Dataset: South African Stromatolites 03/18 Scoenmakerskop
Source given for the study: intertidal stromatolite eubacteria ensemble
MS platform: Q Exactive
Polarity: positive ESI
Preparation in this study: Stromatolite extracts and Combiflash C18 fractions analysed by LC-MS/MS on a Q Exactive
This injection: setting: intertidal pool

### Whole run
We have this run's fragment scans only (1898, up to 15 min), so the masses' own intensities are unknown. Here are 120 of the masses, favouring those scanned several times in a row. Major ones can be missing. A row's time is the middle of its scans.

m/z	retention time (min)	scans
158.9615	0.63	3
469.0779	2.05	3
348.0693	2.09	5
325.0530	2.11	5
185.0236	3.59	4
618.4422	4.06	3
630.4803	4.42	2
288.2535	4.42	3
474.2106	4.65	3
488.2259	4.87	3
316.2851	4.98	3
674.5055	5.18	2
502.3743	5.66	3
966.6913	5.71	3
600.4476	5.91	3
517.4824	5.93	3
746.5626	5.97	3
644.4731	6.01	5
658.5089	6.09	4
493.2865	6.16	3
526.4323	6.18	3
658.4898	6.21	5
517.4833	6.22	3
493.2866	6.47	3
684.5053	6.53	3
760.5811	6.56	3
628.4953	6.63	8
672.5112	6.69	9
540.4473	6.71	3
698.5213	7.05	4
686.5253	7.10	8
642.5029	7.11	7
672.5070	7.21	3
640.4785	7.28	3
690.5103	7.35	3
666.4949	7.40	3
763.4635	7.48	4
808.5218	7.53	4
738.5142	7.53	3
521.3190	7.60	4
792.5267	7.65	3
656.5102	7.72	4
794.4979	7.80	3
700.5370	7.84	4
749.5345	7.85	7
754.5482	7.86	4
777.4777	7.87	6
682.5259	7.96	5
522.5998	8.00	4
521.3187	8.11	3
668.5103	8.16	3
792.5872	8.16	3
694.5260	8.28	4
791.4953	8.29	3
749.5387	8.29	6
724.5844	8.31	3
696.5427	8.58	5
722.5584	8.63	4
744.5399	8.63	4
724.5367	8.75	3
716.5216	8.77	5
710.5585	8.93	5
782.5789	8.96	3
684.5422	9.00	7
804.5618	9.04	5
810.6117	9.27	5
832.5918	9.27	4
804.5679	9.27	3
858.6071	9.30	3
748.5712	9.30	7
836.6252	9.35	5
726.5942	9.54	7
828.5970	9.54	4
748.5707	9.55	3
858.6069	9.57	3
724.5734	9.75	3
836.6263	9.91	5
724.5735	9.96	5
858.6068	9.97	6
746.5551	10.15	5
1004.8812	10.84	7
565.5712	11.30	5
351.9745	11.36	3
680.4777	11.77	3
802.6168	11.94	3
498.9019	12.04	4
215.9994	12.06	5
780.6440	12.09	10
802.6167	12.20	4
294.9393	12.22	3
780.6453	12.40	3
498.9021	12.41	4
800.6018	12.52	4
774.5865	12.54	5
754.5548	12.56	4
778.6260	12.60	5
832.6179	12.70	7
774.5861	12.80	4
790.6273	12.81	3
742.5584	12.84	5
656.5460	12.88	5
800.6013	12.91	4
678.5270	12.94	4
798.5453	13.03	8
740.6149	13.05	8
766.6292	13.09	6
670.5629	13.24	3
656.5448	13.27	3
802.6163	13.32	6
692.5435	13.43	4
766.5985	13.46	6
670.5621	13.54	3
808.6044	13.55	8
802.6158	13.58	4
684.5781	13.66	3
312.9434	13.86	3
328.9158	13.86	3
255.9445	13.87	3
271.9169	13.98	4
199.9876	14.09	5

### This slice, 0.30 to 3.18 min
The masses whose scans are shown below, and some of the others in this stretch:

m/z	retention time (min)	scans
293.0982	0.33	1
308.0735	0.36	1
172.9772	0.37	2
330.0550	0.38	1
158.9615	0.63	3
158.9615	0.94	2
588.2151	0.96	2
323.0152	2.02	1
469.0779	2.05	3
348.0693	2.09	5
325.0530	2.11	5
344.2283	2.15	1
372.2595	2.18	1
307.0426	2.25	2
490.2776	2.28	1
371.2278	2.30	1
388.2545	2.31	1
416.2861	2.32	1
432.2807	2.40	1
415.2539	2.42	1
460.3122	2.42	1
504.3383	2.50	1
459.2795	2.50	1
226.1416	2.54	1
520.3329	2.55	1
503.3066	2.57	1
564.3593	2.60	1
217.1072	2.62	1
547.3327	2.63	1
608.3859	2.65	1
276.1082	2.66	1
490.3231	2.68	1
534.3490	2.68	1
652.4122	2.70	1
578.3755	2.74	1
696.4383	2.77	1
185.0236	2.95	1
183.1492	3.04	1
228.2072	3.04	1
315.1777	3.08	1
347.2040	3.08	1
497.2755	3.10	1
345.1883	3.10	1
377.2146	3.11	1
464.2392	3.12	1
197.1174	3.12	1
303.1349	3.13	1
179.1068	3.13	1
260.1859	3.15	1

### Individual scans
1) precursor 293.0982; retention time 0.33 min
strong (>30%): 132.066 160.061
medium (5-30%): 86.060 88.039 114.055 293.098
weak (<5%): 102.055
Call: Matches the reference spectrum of EDTA. Formula C10H16N2O8, ion [M+H]+, structure O=C(O)CN(CCN(CC(=O)O)CC(=O)O)CC(=O)O. Belongs to Organic acids and derivatives / Carboxylic acids and derivatives.
Peak assignments:
  m/z 86.060 C4H8NO+
  m/z 88.039 C3H6NO2+
  m/z 102.055 C4H8NO2+
  m/z 114.055 C5H8NO2+
  m/z 132.066 C5H10NO3+
  m/z 160.061 C6H10NO4+ (*CCN(CC(=O)O)CC(=O)O)
  m/z 293.098 C10H17N2O8+ (precursor)

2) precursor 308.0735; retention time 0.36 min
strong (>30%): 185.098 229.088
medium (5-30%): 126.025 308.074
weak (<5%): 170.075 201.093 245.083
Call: Candidate ion formulas, none certain: C10H18N3O4S2+, score 0.43. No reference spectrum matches.

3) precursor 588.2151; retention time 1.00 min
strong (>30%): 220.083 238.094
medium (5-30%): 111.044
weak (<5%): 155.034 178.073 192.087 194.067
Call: Tentative composition C23H34N5O13+. (p = 0.78).
Peak assignments:
  m/z 111.044 C6H7O2+
  m/z 178.073 C7H8N5O+
  m/z 220.083 C9H10N5O2+
  m/z 238.094 C9H12N5O3+

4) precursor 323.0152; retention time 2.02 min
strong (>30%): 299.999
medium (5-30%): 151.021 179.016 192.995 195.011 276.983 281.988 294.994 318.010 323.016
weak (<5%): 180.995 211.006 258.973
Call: Reads as iron adduct ion (FeC12H15N2O3S+). (p = 0.56)

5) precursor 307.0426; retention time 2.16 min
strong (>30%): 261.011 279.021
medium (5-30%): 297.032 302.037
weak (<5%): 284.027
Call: Likely metal adduct ion. (p = 0.52)

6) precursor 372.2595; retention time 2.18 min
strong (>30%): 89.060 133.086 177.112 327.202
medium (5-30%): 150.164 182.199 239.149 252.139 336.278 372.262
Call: Ion C16H38NO8+, likely [M+NH4]+ of C16H34O8; structure open. (p = 0.94). Likely class: Organooxygen compounds.
Structure candidates for C16H34O8 [M+NH4]+, most likely first:
  CCOCCOCCOCCOCCOCCOCCOCCO, p=0.20
  none of these, p=0.80
Peak assignments:
  m/z 89.060 C4H9O2+
  m/z 133.086 C6H13O3+
  m/z 177.112 C8H17O4+
  m/z 239.149 C10H23O6+
  m/z 327.202 C14H31O8+ loss of C2H7N
  m/z 372.262 C16H38NO8+ (precursor)

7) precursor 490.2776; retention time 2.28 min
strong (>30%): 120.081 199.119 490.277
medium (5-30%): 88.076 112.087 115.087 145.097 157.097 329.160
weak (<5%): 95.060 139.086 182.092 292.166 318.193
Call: Low-mass fragments fit 157.097 C7H13N2O2+, 145.097 C6H13N2O2+, 120.081 C8H10N+, 115.087 C5H11N2O+, 112.087 C5H10N3+, 95.060 C5H7N2+, 88.076 C4H10NO+. Commonly read as 120.081 (phenylalanine immonium), though other structures fit. No formula scored well. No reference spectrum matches.

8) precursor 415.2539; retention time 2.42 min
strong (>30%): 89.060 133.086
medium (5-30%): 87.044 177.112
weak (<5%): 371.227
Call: Nonaethylene glycol, OCCOCCOCCOCCOCCOCCOCCOCCOCCO; C18H38O10, [M+H]+. No standard was run. (p = 0.92). Likely class: Organooxygen compounds.
Structure candidates for C18H38O10 [M+H]+, most likely first:
  Nonaethylene glycol, OCCOCCOCCOCCOCCOCCOCCOCCOCCO, p=0.92
  none of these, p=0.08
Peak assignments:
  m/z 87.044 C4H7O2+
  m/z 89.060 C4H9O2+ (*CCOCCO)
  m/z 133.086 C6H13O3+ (*CCOCCOCCO)
  m/z 177.112 C8H17O4+ (*CCOCCOCCOCCO)

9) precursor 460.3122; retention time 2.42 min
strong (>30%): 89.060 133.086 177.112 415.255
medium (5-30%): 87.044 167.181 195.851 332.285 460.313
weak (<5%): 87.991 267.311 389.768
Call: Tentatively PEG-10EO, CCOCCOCCOCCOCCOCCOCCOCCOCCOCCO (C20H42O10, [M+NH4]+). (p = 0.53). Likely class: Organooxygen compounds.
Structure candidates for C20H42O10 [M+NH4]+, most likely first:
  PEG-10EO, CCOCCOCCOCCOCCOCCOCCOCCOCCOCCO, p=0.53
  none of these, p=0.47
Peak assignments:
  m/z 87.044 C4H7O2+
  m/z 89.060 C4H9O2+
  m/z 133.086 C6H13O3+
  m/z 167.181 C12H23+
  m/z 177.112 C8H17O4+
  m/z 415.255 C18H39O10+ loss of C2H7N
  m/z 460.313 C20H46NO10+ (precursor)

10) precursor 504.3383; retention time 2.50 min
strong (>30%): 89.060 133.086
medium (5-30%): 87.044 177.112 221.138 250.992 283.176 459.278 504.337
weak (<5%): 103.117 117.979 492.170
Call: Tentatively CCOCCOCCOCCOCCOCCOCCOCCOCCOCCOCCO (C22H46O11, [M+NH4]+). (p = 0.64). Likely class: Organooxygen compounds.
Structure candidates for C22H46O11 [M+NH4]+, most likely first:
  CCOCCOCCOCCOCCOCCOCCOCCOCCOCCOCCO, p=0.64
  OCCOCCOCCOCCOCCCCOCCOCCOCCOCCOCCO, p=0.03
  none of these, p=0.33
Peak assignments:
  m/z 87.044 C4H7O2+
  m/z 89.060 C4H9O2+
  m/z 133.086 C6H13O3+
  m/z 177.112 C8H17O4+
  m/z 221.138 C10H21O5+
  m/z 283.176 C12H27O7+
  m/z 504.337 C22H50NO11+ (precursor)

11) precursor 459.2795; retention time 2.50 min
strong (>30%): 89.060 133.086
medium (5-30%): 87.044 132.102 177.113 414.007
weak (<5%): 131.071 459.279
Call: Tentatively decaethylene glycol, OCCOCCOCCOCCOCCOCCOCCOCCOCCOCCO (C20H42O11, [M+H]+). (p = 0.60). Likely class: Organooxygen compounds.
Structure candidates for C20H42O11 [M+H]+, most likely first:
  decaethylene glycol, OCCOCCOCCOCCOCCOCCOCCOCCOCCOCCO, p=0.60
  none of these, p=0.40
Peak assignments:
  m/z 87.044 C4H7O2+
  m/z 89.060 C4H9O2+
  m/z 133.086 C6H13O3+
  m/z 177.113 C8H17O4+
  m/z 459.279 C20H43O11+ (precursor)

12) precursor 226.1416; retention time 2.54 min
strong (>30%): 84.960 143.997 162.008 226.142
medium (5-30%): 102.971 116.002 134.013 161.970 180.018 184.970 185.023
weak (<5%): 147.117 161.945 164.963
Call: Tentative composition C10H21NNaO3+. Another ion of the same compound would help confirm this. Much of the strong signal is not assigned to this ion.

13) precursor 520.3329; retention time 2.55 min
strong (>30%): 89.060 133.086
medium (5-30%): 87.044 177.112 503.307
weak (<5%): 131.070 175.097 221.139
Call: Putatively undecaethylene glycol (C22H46O12, [M+NH4]+): OCCOCCOCCOCCOCCOCCOCCOCCOCCOCCOCCO. Class: Organic oxygen compounds / Organooxygen compounds.
Peak assignments:
  m/z 87.044 C4H7O2+
  m/z 89.060 C4H9O2+ (*CCOCCO)
  m/z 131.070 C6H11O3+
  m/z 133.086 C6H13O3+ (*CCOCCOCCO)
  m/z 175.097 C8H15O4+
  m/z 177.112 C8H17O4+ (*CCOCCOCCOCCO)
  m/z 221.139 C10H21O5+ (*CCOCCOCCOCCOCCO)
  m/z 503.307 C22H47O12+ loss of NH3

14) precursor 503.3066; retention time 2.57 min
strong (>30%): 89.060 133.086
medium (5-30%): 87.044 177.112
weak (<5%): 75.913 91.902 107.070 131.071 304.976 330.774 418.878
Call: Appears at about the same time as scan 13, and the two masses fit one molecule, C22H46O12, as [M+NH4]+ there and [M+H]+ here. [M+H]+, C22H46O12, OCCOCCOCCOCCOCCOCCOCCOCCOCCOCCOCCO, undecaethylene glycol [level 2]. Class: Organic oxygen compounds / Organooxygen compounds.
Peak assignments:
  m/z 87.044 C4H7O2+
  m/z 89.060 C4H9O2+ (*CCOCCO)
  m/z 107.070 C4H11O3+ (*OCCOCCO)
  m/z 131.071 C6H11O3+
  m/z 133.086 C6H13O3+ (*CCOCCOCCO)
  m/z 177.112 C8H17O4+ (*CCOCCOCCOCCO)

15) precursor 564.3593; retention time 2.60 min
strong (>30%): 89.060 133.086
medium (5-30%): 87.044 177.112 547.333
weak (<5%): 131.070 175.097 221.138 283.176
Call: [M+NH4]+, C24H50O13, C(COCCOCCOCCOCCOCCO)OCCOCCOCCOCCOCCOCCO, dodecaethylene glycol [level 2]. Belongs to Organic oxygen compounds / Organooxygen compounds.
Peak assignments:
  m/z 87.044 C4H7O2+
  m/z 89.060 C4H9O2+ (*CCOCCO)
  m/z 131.070 C6H11O3+
  m/z 133.086 C6H13O3+ (*CCOCCOCCO)
  m/z 175.097 C8H15O4+
  m/z 177.112 C8H17O4+ (*CCOCCOCCOCCO)
  m/z 221.138 C10H21O5+ (*CCOCCOCCOCCOCCO)
  m/z 547.333 C24H51O13+ loss of NH3

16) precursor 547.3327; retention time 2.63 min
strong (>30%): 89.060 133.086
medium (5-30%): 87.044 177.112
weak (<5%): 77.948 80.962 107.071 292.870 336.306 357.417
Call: Likely dodecaethylene glycol, OCCOCCOCCOCCOCCOCCOCCOCCOCCOCCOCCOCCO (C24H50O13, [M+H]+). (p = 0.83). Likely class: Organooxygen compounds.
Structure candidates for C24H50O13 [M+H]+, most likely first:
  dodecaethylene glycol, OCCOCCOCCOCCOCCOCCOCCOCCOCCOCCOCCOCCO, p=0.83
  none of these, p=0.17
Peak assignments:
  m/z 87.044 C4H7O2+
  m/z 89.060 C4H9O2+ (*CCOCCO)
  m/z 107.071 C4H11O3+ (*OCCOCCO)
  m/z 133.086 C6H13O3+ (*CCOCCOCCO)
  m/z 177.112 C8H17O4+ (*CCOCCOCCOCCO)

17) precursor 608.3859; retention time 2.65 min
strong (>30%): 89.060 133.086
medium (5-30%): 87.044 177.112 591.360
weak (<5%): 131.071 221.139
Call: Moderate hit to HO-PEG13-OH, OCCOCCOCCOCCOCCOCCOCCOCCOCCOCCOCCOCCOCCO; C26H54O14 as [M+NH4]+. The formula is firmer than the structure.
Peak assignments:
  m/z 87.044 C4H7O2+
  m/z 89.060 C4H9O2+
  m/z 133.086 C6H13O3+
  m/z 177.112 C8H17O4+
  m/z 221.139 C10H21O5+

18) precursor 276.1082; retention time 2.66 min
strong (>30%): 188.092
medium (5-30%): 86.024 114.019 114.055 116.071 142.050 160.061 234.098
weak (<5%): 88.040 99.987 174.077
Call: Ion C11H18NO7+, likely [M+H]+ of C11H17NO7; structure open. (p = 0.98). Likely class: Carboxylic acids and derivatives.
Structure candidates for C11H17NO7 [M+H]+, most likely first:
  3-acetamido-4-ethoxy-3-ethoxycarbonyl-4-oxobutanoic acid, CCOC(=O)C(CC(=O)O)(NC(C)=O)C(=O)OCC, p=0.44
  CCOC(=O)CC(NC(C)=O)(C(=O)O)C(=O)OCC (in silico), p=0.03
  none of these, p=0.53
Peak assignments:
  m/z 86.024 C3H4NO2+
  m/z 88.040 C3H6NO2+
  m/z 114.019 C4H4NO3+
  m/z 114.055 C5H8NO2+
  m/z 116.071 C5H10NO2+
  m/z 142.050 C6H8NO3+
  m/z 160.061 C6H10NO4+
  m/z 188.092 C8H14NO4+ loss of C3H4O3
  m/z 234.098 C9H16NO6+ loss of C2H2O

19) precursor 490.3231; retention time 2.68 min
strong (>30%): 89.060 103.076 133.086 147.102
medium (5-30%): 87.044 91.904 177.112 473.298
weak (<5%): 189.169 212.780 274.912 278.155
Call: Likely COCCOCCOCCOCCOCCOCCOCCOCCOCCOCCO (C21H44O11, [M+NH4]+). (p = 0.75). Likely class: Organooxygen compounds.
Structure candidates for C21H44O11 [M+NH4]+, most likely first:
  COCCOCCOCCOCCOCCOCCOCCOCCOCCOCCO, p=0.75
  none of these, p=0.25
Peak assignments:
  m/z 87.044 C4H7O2+
  m/z 89.060 C4H9O2+
  m/z 103.076 C5H11O2+ (*CCOCCOC)
  m/z 133.086 C6H13O3+
  m/z 147.102 C7H15O3+ (*CCOCCOCCOC)
  m/z 177.112 C8H17O4+
  m/z 473.298 C21H45O11+ loss of NH3

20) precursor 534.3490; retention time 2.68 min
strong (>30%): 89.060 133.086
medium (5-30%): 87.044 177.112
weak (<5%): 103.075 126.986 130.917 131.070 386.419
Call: Ion C23H52NO12+, likely [M+NH4]+ of C23H48O12; structure open. (p = 0.99). Likely class: Organooxygen compounds.
Peak assignments:
  m/z 87.044 C4H7O2+
  m/z 89.060 C4H9O2+
  m/z 131.070 C6H11O3+
  m/z 133.086 C6H13O3+
  m/z 177.112 C8H17O4+

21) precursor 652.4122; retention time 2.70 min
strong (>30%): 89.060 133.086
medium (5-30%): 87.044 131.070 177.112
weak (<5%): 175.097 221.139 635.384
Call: Level 3: C28H58O15 | [M+NH4]+ | HO-PEG14-OH or isomer | OCCOCCOCCOCCOCCOCCOCCOCCOCCOCCOCCOCCOCCOCCO.
Peak assignments:
  m/z 87.044 C4H7O2+
  m/z 89.060 C4H9O2+
  m/z 131.070 C6H11O3+
  m/z 133.086 C6H13O3+
  m/z 175.097 C8H15O4+
  m/z 177.112 C8H17O4+
  m/z 221.139 C10H21O5+

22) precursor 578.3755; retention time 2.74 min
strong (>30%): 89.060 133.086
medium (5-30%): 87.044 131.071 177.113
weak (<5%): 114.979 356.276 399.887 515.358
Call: Ion C25H56NO13+, likely [M+NH4]+ of C25H52O13; structure open. (p = 0.95).
Structure candidates for C25H52O13 [M+NH4]+, most likely first:
  COCCOCCOCCOCCOCCOCCOCCOCCOCCOCCOCCOCCO, p=0.19
  CC(O)COCCOCCOCCOCCOCCOCCOCCOCCOCCOCCOCCO, p=0.11
  none of these, p=0.70
Peak assignments:
  m/z 87.044 C4H7O2+
  m/z 89.060 C4H9O2+
  m/z 131.071 C6H11O3+
  m/z 133.086 C6H13O3+
  m/z 177.113 C8H17O4+

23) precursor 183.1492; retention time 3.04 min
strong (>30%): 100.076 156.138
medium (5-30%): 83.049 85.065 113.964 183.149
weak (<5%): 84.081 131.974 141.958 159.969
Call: Ion C10H19N2O+, likely [M+H]+ of C10H18N2O; structure open. (p = 0.95).
Peak assignments:
  m/z 83.049 C5H7O+
  m/z 85.065 C5H9O+ loss of C5H10N2
  m/z 100.076 C5H10NO+ loss of C5H9N
  m/z 156.138 C9H18NO+ loss of HCN
  m/z 183.149 C10H19N2O+ (precursor)

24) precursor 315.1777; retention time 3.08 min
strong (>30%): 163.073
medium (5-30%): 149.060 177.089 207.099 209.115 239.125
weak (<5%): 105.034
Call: Composition C12H23N6O4+; not identified further. Another ion of the same compound would help confirm this. (p = 0.94).
Peak assignments:
  m/z 163.073 C6H7N6+
  m/z 209.115 C8H13N6O+
  m/z 239.125 C9H15N6O2+ loss of C3H8O2

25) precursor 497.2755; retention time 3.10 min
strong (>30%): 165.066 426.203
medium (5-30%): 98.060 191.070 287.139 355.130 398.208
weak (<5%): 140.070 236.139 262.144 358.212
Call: Low-mass fragments fit 98.060 C5H8NO+. Candidate ion formulas, none certain: C27H37N4O5+, score 0.10. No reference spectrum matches.

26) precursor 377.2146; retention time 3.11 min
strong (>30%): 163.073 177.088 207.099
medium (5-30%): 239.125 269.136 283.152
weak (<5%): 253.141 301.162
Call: C14H28N6O6, [M+H]+, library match (level 2). SMILES O(C)CN(COC)c1nc(N(CO)COC)nc(N(COC)COC)n1.
Peak assignments:
  m/z 163.073 C6H7N6+
  m/z 177.088 C7H9N6+
  m/z 207.099 C8H11N6O+
  m/z 239.125 C8H19N2O6+
  m/z 283.152 C11H19N6O3+
  m/z 301.162 C11H21N6O4+ loss of C3H8O2

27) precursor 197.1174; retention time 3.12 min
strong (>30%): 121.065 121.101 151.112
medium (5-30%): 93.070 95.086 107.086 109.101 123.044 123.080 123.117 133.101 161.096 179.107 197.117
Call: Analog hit: Sebacic acid | O=C(O)CCCCCCCCC(=O)O | [M+H-H2O]+ | delta +12.0000 | +C. That gives C11H17O3+. Treat the relationship as a lead only.
Peak assignments:
  m/z 93.070 C7H9+
  m/z 95.086 C7H11+
  m/z 107.086 C8H11+ loss of C3H6O3
  m/z 109.101 C8H13+ loss of C3H4O3
  m/z 121.101 C9H13+ loss of C2H4O3
  m/z 123.117 C9H15+ loss of C2H2O3
  m/z 133.101 C10H13+ loss of CH2O2 + H2O
  m/z 151.112 C10H15O+ loss of CH2O2
  m/z 161.096 C11H13O+ loss of 2 H2O
  m/z 179.107 C11H15O2+ loss of H2O
  m/z 197.117 C11H17O3+ (precursor)

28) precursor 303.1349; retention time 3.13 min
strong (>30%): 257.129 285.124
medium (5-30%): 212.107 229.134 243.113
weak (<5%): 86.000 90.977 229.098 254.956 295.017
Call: Ion C16H19N2O4+, likely [M+H]+ of C16H18N2O4; structure open. (p = 0.96).
Structure candidates for C16H18N2O4 [M+H]+, most likely first:
  C=CC1=C(C)C(=CC2=C(C)C(CCC(=O)O)C(=O)N2)NC1=O, p=0.38
  C=CC1=C(C)C(=O)NC1=CC1=C(C)C(CCC(=O)O)C(=O)N1, p=0.35
  none of these, p=0.27
Peak assignments:
  m/z 212.107 C14H14NO+ loss of C2H5NO3
  m/z 229.098 C13H13N2O2+ loss of C3H6O2
  m/z 229.134 C14H17N2O+ loss of C2H2O3
  m/z 243.113 C14H15N2O2+ loss of C2H4O2
  m/z 257.129 C15H17N2O2+ loss of CH2O2
  m/z 285.124 C16H17N2O3+ loss of H2O

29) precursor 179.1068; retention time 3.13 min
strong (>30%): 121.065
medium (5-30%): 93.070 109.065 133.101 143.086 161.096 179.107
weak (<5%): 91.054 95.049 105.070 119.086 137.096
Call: Composition C11H15O2+; not identified further. (p = 1.00).
Peak assignments:
  m/z 93.070 C7H9+ loss of C4H6O2
  m/z 109.065 C7H9O+ loss of C4H6O
  m/z 119.086 C9H11+ loss of C2H4O2
  m/z 121.065 C8H9O+ loss of C3H6O
  m/z 133.101 C10H13+ loss of CH2O2
  m/z 143.086 C11H11+ loss of 2 H2O
  m/z 161.096 C11H13O+ loss of H2O
  m/z 179.107 C11H15O2+ (precursor)

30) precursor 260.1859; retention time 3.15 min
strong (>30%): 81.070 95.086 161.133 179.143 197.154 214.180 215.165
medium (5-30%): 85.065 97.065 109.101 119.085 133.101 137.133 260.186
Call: Composition C13H26NO4+; not identified further. (p = 0.99).
Peak assignments:
  m/z 81.070 C6H9+
  m/z 85.065 C5H9O+
  m/z 95.086 C7H11+
  m/z 97.065 C6H9O+
  m/z 109.101 C8H13+
  m/z 119.085 C9H11+
  m/z 133.101 C10H13+
  m/z 137.133 C10H17+
  m/z 161.133 C12H17+
  m/z 179.143 C12H19O+
  m/z 197.154 C12H21O2+ loss of CH5NO2
  m/z 214.180 C12H24NO2+ loss of CH2O2
  m/z 215.165 C12H23O3+ loss of CH3NO
  m/z 260.186 C13H26NO4+ (precursor)

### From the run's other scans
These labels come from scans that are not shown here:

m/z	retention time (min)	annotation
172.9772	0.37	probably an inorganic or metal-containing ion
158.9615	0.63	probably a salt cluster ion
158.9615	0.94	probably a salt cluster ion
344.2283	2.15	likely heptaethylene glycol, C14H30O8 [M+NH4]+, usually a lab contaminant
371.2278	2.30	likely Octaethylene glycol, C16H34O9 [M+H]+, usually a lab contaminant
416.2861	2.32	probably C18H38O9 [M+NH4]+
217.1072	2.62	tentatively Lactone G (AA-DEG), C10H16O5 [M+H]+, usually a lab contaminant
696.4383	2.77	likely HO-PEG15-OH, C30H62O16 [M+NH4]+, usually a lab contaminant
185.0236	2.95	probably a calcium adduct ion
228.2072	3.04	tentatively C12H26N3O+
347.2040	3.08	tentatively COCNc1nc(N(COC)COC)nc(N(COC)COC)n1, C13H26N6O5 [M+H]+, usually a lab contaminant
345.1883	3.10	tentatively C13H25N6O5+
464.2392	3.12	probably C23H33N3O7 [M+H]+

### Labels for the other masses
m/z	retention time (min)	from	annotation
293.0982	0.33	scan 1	putatively EDTA, C10H16N2O8 [M+H]+, usually a lab contaminant
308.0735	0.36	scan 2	unknown
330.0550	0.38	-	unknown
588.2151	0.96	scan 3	tentatively C23H34N5O13+
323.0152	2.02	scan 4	probably an iron adduct ion
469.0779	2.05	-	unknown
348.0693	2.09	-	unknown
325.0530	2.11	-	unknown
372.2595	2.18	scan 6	probably C16H34O8 [M+NH4]+
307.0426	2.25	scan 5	probably a metal adduct ion
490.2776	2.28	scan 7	unknown
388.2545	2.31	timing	probably [M+NH4]+ of the molecule that gives 371.2278 (likely Octaethylene glycol), usually a lab contaminant
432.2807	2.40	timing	probably [M+NH4]+ of the molecule that gives 415.2539 (Nonaethylene glycol), usually a lab contaminant
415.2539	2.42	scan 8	Nonaethylene glycol, C18H38O10 [M+H]+, usually a lab contaminant
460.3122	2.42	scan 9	tentatively PEG-10EO, C20H42O10 [M+NH4]+, usually a lab contaminant
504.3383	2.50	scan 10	tentatively CCOCCOCCOCCOCCOCCOCCOCCOCCOCCOCCO, C22H46O11 [M+NH4]+, usually a lab contaminant
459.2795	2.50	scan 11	tentatively decaethylene glycol, C20H42O11 [M+H]+, usually a lab contaminant
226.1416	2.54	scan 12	tentatively C10H21NNaO3+ (the spectrum may be mixed)
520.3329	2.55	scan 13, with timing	probably [M+NH4]+ of the molecule that gives 503.3066 (putatively undecaethylene glycol), usually a lab contaminant
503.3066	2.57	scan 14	putatively undecaethylene glycol, C22H46O12 [M+H]+, usually a lab contaminant
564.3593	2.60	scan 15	putatively dodecaethylene glycol, C24H50O13 [M+NH4]+, usually a lab contaminant
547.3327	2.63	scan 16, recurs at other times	likely dodecaethylene glycol, C24H50O13 [M+H]+, usually a lab contaminant (perhaps background, or a peak's tail)
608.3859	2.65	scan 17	tentatively HO-PEG13-OH or an isomer, C26H54O14 [M+NH4]+, usually a lab contaminant
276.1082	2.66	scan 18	probably C11H17NO7 [M+H]+
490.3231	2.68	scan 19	likely COCCOCCOCCOCCOCCOCCOCCOCCOCCOCCO, C21H44O11 [M+NH4]+, usually a lab contaminant
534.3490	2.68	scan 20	probably C23H48O12 [M+NH4]+
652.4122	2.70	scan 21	tentatively HO-PEG14-OH or an isomer, C28H58O15 [M+NH4]+, usually a lab contaminant
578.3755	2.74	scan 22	probably C25H52O13 [M+NH4]+
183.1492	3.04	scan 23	probably C10H18N2O [M+H]+
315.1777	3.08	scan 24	probably C12H23N6O4+
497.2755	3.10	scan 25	unknown
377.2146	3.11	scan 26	putatively COCN(CO)c1nc(N(COC)COC)nc(N(COC)COC)n1, C14H28N6O6 [M+H]+, usually a lab contaminant
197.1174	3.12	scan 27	C11H17O3+
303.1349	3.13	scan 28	probably C16H18N2O4 [M+H]+
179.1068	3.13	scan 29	C11H15O2+
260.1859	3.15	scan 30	C13H26NO4+

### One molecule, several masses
- At 2.30 min, 2 masses probably come from one molecule, likely Octaethylene glycol (C16H34O9), usually a lab contaminant: 371.2278 [M+H]+ and 388.2545 [M+NH4]+.
- At 2.42 min, 2 masses probably come from one molecule, Nonaethylene glycol (C18H38O10), usually a lab contaminant: 415.2539 [M+H]+ and 432.2807 [M+NH4]+.
- At 2.57 min, 2 masses probably come from one molecule, putatively undecaethylene glycol (C22H46O12), usually a lab contaminant: 503.3066 [M+H]+ and 520.3329 [M+NH4]+.